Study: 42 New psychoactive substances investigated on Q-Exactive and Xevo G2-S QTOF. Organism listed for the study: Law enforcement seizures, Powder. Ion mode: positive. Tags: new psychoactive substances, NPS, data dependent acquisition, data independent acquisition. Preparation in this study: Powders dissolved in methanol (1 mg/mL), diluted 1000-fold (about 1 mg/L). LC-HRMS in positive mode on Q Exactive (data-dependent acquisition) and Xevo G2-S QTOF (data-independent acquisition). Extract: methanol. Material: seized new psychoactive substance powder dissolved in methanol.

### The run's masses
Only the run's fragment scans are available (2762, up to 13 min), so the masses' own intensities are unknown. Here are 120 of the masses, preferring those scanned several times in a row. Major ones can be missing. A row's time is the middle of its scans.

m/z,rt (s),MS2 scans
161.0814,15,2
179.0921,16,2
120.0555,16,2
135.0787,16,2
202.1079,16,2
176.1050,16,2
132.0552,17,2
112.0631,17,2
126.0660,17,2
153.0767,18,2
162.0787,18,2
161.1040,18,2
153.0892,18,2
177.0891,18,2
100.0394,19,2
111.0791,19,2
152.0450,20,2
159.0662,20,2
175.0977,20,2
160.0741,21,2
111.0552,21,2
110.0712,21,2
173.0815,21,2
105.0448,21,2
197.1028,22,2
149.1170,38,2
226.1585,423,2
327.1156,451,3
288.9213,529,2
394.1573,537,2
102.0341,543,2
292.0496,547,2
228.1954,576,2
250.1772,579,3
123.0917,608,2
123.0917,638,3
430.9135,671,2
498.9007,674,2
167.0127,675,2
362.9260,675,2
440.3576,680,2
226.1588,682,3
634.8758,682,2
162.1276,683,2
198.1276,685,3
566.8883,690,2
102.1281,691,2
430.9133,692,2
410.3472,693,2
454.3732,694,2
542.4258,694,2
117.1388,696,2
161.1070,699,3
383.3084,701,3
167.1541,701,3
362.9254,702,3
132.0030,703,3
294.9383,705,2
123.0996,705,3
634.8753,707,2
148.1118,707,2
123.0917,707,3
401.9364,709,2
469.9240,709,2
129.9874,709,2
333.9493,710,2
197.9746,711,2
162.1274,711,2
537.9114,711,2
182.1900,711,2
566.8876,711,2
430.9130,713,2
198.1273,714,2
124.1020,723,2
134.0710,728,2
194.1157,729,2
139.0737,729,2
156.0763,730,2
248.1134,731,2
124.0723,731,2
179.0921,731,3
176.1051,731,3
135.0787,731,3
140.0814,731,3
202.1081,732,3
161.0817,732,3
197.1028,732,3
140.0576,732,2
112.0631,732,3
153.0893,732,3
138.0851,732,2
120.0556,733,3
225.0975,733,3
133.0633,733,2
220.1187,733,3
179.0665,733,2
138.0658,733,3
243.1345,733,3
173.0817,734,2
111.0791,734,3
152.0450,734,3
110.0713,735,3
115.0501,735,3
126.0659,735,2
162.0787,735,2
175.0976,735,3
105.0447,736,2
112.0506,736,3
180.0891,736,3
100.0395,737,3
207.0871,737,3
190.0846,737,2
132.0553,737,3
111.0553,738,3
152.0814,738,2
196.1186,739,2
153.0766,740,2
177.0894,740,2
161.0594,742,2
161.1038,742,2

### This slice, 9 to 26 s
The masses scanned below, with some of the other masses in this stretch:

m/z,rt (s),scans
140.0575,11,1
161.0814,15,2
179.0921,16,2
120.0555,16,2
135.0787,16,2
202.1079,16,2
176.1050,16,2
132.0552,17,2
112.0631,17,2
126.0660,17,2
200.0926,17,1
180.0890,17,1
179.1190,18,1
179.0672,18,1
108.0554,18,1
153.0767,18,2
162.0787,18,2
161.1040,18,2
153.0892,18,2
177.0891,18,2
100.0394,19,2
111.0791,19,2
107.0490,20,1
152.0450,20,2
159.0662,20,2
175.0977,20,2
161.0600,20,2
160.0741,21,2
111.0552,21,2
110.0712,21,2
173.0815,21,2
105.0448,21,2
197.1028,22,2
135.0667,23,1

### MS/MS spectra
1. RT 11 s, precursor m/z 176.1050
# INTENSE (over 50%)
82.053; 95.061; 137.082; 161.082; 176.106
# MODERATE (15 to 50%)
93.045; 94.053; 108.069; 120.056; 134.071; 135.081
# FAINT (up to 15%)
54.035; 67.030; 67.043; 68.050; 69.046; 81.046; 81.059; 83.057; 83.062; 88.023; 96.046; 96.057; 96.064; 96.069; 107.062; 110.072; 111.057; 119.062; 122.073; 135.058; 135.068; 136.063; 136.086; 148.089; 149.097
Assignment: Best ion formula, uncertain: C9H15NNaO+. Another ion of the same compound would help confirm this.
Fragment ions:
- 68.050 C4H6N+
- 135.081 C9H11O+
- 176.106 precursor

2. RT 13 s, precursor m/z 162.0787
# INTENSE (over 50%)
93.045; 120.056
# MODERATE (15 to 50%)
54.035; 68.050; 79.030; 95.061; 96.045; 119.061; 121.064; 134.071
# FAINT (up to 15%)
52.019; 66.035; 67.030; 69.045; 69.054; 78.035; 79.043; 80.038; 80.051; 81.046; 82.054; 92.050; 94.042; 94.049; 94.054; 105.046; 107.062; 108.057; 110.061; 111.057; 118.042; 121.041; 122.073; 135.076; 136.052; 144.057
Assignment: Best ion formula, uncertain: C7H8N5+. The call may need more than this one scan.
Fragment ions:
- 54.035 C3H4N+
- 66.035 C4H4N+ (loss of C3H4N4)
- 67.030 C3H3N2+ (loss of C4H5N3)
- 68.050 C4H6N+ (loss of C3H2N4)
- 69.045 C3H5N2+ (loss of C4H3N3)
- 79.030 C4H3N2+ (loss of C3H5N3)
- 81.046 C4H5N2+ (loss of C3H3N3)
- 93.045 C5H5N2+ (loss of C2H3N3)
- 94.042 C4H4N3+ (loss of C3H4N2)
- 95.061 C5H7N2+ (loss of C2HN3)
- 105.046 C6H5N2+ (loss of CH3N3)
- 107.062 C6H7N2+ (loss of CHN3)
- 108.057 C5H6N3+ (loss of C2H2N2)
- 120.056 C6H6N3+ (loss of CH2N2)
- 122.073 C6H8N3+ (loss of CN2)

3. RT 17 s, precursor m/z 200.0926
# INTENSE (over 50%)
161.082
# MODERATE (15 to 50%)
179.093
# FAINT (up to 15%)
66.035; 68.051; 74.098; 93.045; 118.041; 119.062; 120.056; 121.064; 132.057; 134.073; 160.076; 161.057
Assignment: Best ion formula, uncertain: C10H10N5+. The call may need more than this one scan.
Fragment ions:
- 120.056 C6H6N3+ (loss of C4H4N2)
- 161.082 C8H9N4+ (loss of C2HN)

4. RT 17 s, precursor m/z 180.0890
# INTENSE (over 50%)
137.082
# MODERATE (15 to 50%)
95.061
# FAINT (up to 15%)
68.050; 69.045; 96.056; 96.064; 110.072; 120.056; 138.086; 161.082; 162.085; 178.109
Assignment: Small ions: 95.061 C5H7N2+. Tentative formulas, best first: C7H10N5O+ 0.38. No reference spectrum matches.

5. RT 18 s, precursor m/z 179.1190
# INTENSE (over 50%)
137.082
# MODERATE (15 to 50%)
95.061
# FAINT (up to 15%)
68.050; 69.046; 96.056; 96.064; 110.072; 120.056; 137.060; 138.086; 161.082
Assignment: Small ions: 95.061 C5H7N2+, 68.050 C4H6N+. No formula scored well. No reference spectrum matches.

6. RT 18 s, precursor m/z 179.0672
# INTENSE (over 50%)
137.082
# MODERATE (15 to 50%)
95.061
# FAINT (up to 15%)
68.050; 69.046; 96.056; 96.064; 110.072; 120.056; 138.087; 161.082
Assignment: No formula scored well. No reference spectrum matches.

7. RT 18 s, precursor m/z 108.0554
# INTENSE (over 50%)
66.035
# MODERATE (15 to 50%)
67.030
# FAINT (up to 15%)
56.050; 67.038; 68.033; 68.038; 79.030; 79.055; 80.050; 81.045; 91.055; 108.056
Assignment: Ion formula C5H6N3+; adduct and structure open.
Fragment ions:
- 66.035 C4H4N+ (loss of CH2N2)
- 67.030 C3H3N2+ (loss of C2H3N)
- 108.056 precursor

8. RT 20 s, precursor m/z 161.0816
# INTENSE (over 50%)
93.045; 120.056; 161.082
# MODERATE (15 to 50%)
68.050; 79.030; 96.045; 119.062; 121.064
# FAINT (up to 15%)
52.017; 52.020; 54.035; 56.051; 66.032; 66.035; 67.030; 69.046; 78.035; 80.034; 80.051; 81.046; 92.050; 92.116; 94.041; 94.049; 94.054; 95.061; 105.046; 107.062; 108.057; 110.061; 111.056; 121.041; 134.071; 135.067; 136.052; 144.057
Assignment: Ion formula C8H9N4+; adduct and structure open.
Fragment ions:
- 52.020 C3H2N+
- 54.035 C3H4N+
- 66.035 C4H4N+ (loss of C4H5N3)
- 67.030 C3H3N2+ (loss of C5H6N2)
- 68.050 C4H6N+ (loss of C4H3N3)
- 69.046 C3H5N2+ (loss of C5H4N2)
- 78.035 C5H4N+ (loss of C3H5N3)
- 79.030 C4H3N2+ (loss of C4H6N2)
- 80.051 C5H6N+ (loss of C3H3N3)
- 92.050 C6H6N+ (loss of C2H3N3)
- 93.045 C5H5N2+ (loss of C3H4N2)
- 95.061 C5H7N2+ (loss of C3H2N2)
- 105.046 C6H5N2+ (loss of C2H4N2)
- 107.062 C6H7N2+ (loss of C2H2N2)
- 108.057 C5H6N3+ (loss of C3H3N)
- 119.062 C7H7N2+ (loss of CH2N2)
- 120.056 C6H6N3+ (loss of C2H3N)
- 134.071 C7H8N3+ (loss of HCN)
- 161.082 precursor

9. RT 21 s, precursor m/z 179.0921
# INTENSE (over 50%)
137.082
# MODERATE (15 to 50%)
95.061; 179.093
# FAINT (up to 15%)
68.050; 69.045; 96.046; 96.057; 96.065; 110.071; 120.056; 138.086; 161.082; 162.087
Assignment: Likely formula C8H10N4O ([M+H]+, ion C8H11N4O+).
Fragment ions:
- 68.050 C4H6N+
- 95.061 C5H7N2+ (loss of C3H4N2O)
- 110.071 C5H8N3+ (loss of C3H3NO)
- 120.056 C6H6N3+ (loss of C2H5NO)
- 137.082 C6H9N4+ (loss of C2H2O)
- 161.082 C8H9N4+ (loss of H2O)
- 179.093 precursor

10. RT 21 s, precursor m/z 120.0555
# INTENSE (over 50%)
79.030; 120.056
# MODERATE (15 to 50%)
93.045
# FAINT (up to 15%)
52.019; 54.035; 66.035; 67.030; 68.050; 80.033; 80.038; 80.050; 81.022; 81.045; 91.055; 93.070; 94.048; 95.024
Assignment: Ion formula C6H6N3+; adduct and structure open.
Fragment ions:
- 52.019 C3H2N+ (loss of C3H4N2)
- 66.035 C4H4N+ (loss of C2H2N2)
- 67.030 C3H3N2+ (loss of C3H3N)
- 79.030 C4H3N2+ (loss of C2H3N)
- 81.045 C4H5N2+ (loss of C2HN)
- 93.045 C5H5N2+ (loss of HCN)
- 120.056 precursor

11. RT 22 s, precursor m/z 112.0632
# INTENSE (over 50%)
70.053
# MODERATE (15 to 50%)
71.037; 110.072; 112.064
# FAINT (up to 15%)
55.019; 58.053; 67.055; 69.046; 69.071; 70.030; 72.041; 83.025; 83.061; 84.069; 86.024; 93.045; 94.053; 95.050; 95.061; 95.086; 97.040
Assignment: Mass differences fit C2H2O to 70.053. Small ions: 83.061 C4H7N2+, 69.046 C3H5N2+. No formula scored well. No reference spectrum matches.

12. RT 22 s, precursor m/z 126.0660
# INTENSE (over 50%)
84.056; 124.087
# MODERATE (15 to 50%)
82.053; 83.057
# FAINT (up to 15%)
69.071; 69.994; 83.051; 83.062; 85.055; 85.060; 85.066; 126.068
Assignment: Likely formula C5H7N3O ([M+H]+, ion C5H8N3O+).
Fragment ions:
- 83.062 C4H7N2+ (loss of HNCO)
- 84.056 C3H6N3+ (loss of C2H2O)
- 126.068 precursor

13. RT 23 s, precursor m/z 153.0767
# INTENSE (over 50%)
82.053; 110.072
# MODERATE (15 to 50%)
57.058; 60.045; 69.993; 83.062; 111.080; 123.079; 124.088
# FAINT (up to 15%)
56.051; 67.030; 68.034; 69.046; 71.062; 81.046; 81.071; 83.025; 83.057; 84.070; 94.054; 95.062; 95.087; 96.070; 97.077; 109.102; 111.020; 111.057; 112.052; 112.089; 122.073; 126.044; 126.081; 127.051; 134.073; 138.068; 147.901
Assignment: Best ion formula, uncertain: C6H9N4O+. Another ion of the same compound would help confirm this.
Fragment ions:
- 60.045 C2H6NO+ (loss of C4H3N3)
- 67.030 C3H3N2+ (loss of C3H6N2O)
- 83.025 C3H3N2O+ (loss of C3H6N2)
- 83.062 C4H7N2+ (loss of C2H2N2O)
- 110.072 C5H8N3+ (loss of HNCO)

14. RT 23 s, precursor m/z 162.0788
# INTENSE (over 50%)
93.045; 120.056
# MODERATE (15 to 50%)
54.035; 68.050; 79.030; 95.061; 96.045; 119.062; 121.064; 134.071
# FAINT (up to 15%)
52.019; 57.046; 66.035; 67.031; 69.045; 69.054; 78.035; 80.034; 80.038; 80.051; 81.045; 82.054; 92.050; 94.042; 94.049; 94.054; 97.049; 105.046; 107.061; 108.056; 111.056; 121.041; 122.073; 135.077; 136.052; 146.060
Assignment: Best ion formula, uncertain: C7H8N5+. The call may need more than this one scan.
Fragment ions:
- 54.035 C3H4N+
- 66.035 C4H4N+ (loss of C3H4N4)
- 67.031 C3H3N2+ (loss of C4H5N3)
- 68.050 C4H6N+ (loss of C3H2N4)
- 69.045 C3H5N2+ (loss of C4H3N3)
- 79.030 C4H3N2+ (loss of C3H5N3)
- 81.045 C4H5N2+ (loss of C3H3N3)
- 93.045 C5H5N2+ (loss of C2H3N3)
- 94.042 C4H4N3+ (loss of C3H4N2)
- 95.061 C5H7N2+ (loss of C2HN3)
- 105.046 C6H5N2+ (loss of CH3N3)
- 107.061 C6H7N2+ (loss of CHN3)
- 108.056 C5H6N3+ (loss of C2H2N2)
- 120.056 C6H6N3+ (loss of CH2N2)
- 122.073 C6H8N3+ (loss of CN2)

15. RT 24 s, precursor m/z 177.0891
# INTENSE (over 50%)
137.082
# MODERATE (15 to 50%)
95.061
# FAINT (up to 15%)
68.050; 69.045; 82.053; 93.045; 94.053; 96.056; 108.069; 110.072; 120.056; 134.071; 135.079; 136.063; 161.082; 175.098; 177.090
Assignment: Small ions: 68.050 C4H6N+. No formula scored well. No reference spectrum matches.

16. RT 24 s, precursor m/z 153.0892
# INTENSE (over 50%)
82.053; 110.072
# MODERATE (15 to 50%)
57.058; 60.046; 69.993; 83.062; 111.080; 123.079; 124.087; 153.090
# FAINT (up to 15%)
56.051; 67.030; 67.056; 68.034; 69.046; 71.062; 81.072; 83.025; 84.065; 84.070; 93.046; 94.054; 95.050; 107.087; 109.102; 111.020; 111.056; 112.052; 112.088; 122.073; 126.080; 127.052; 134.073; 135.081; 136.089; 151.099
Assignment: Mass differences fit CH2O to 123.079, C2H2O to 111.080. Small ions: 111.056 C5H7N2O+, 83.062 C4H7N2+, 60.046 C2H6NO+. No formula scored well. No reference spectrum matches.

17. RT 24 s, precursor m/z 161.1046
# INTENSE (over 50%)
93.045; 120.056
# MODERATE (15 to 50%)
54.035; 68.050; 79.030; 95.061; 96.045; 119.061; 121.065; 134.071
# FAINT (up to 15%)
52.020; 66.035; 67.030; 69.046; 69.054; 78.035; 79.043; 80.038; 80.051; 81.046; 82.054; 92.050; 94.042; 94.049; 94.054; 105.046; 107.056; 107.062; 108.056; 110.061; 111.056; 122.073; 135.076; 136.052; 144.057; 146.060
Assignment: Best ion formula, uncertain: C8H14N2Na+. Another ion of the same compound would help confirm this.

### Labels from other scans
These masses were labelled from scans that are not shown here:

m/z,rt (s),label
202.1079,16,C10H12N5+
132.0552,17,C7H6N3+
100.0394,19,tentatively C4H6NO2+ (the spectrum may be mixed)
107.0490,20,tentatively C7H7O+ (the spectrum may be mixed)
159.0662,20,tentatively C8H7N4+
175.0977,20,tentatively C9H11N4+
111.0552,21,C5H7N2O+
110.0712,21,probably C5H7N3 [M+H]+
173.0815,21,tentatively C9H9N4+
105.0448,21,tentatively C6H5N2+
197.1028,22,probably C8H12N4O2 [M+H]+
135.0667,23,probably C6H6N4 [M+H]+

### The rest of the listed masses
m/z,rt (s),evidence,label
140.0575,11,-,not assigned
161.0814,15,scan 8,C8H9N4+
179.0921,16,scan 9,probably C8H10N4O [M+H]+
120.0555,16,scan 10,C6H6N3+
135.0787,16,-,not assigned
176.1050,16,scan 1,tentatively C9H15NNaO+
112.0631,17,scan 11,not assigned
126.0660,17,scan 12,probably C5H7N3O [M+H]+
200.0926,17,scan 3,tentatively C10H10N5+
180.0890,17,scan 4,not assigned
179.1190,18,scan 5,not assigned
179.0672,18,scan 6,not assigned
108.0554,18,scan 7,C5H6N3+
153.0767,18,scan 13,tentatively C6H9N4O+
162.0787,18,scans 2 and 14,tentatively C7H8N5+
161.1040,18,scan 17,tentatively C8H14N2Na+
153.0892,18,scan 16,not assigned
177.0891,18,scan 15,not assigned
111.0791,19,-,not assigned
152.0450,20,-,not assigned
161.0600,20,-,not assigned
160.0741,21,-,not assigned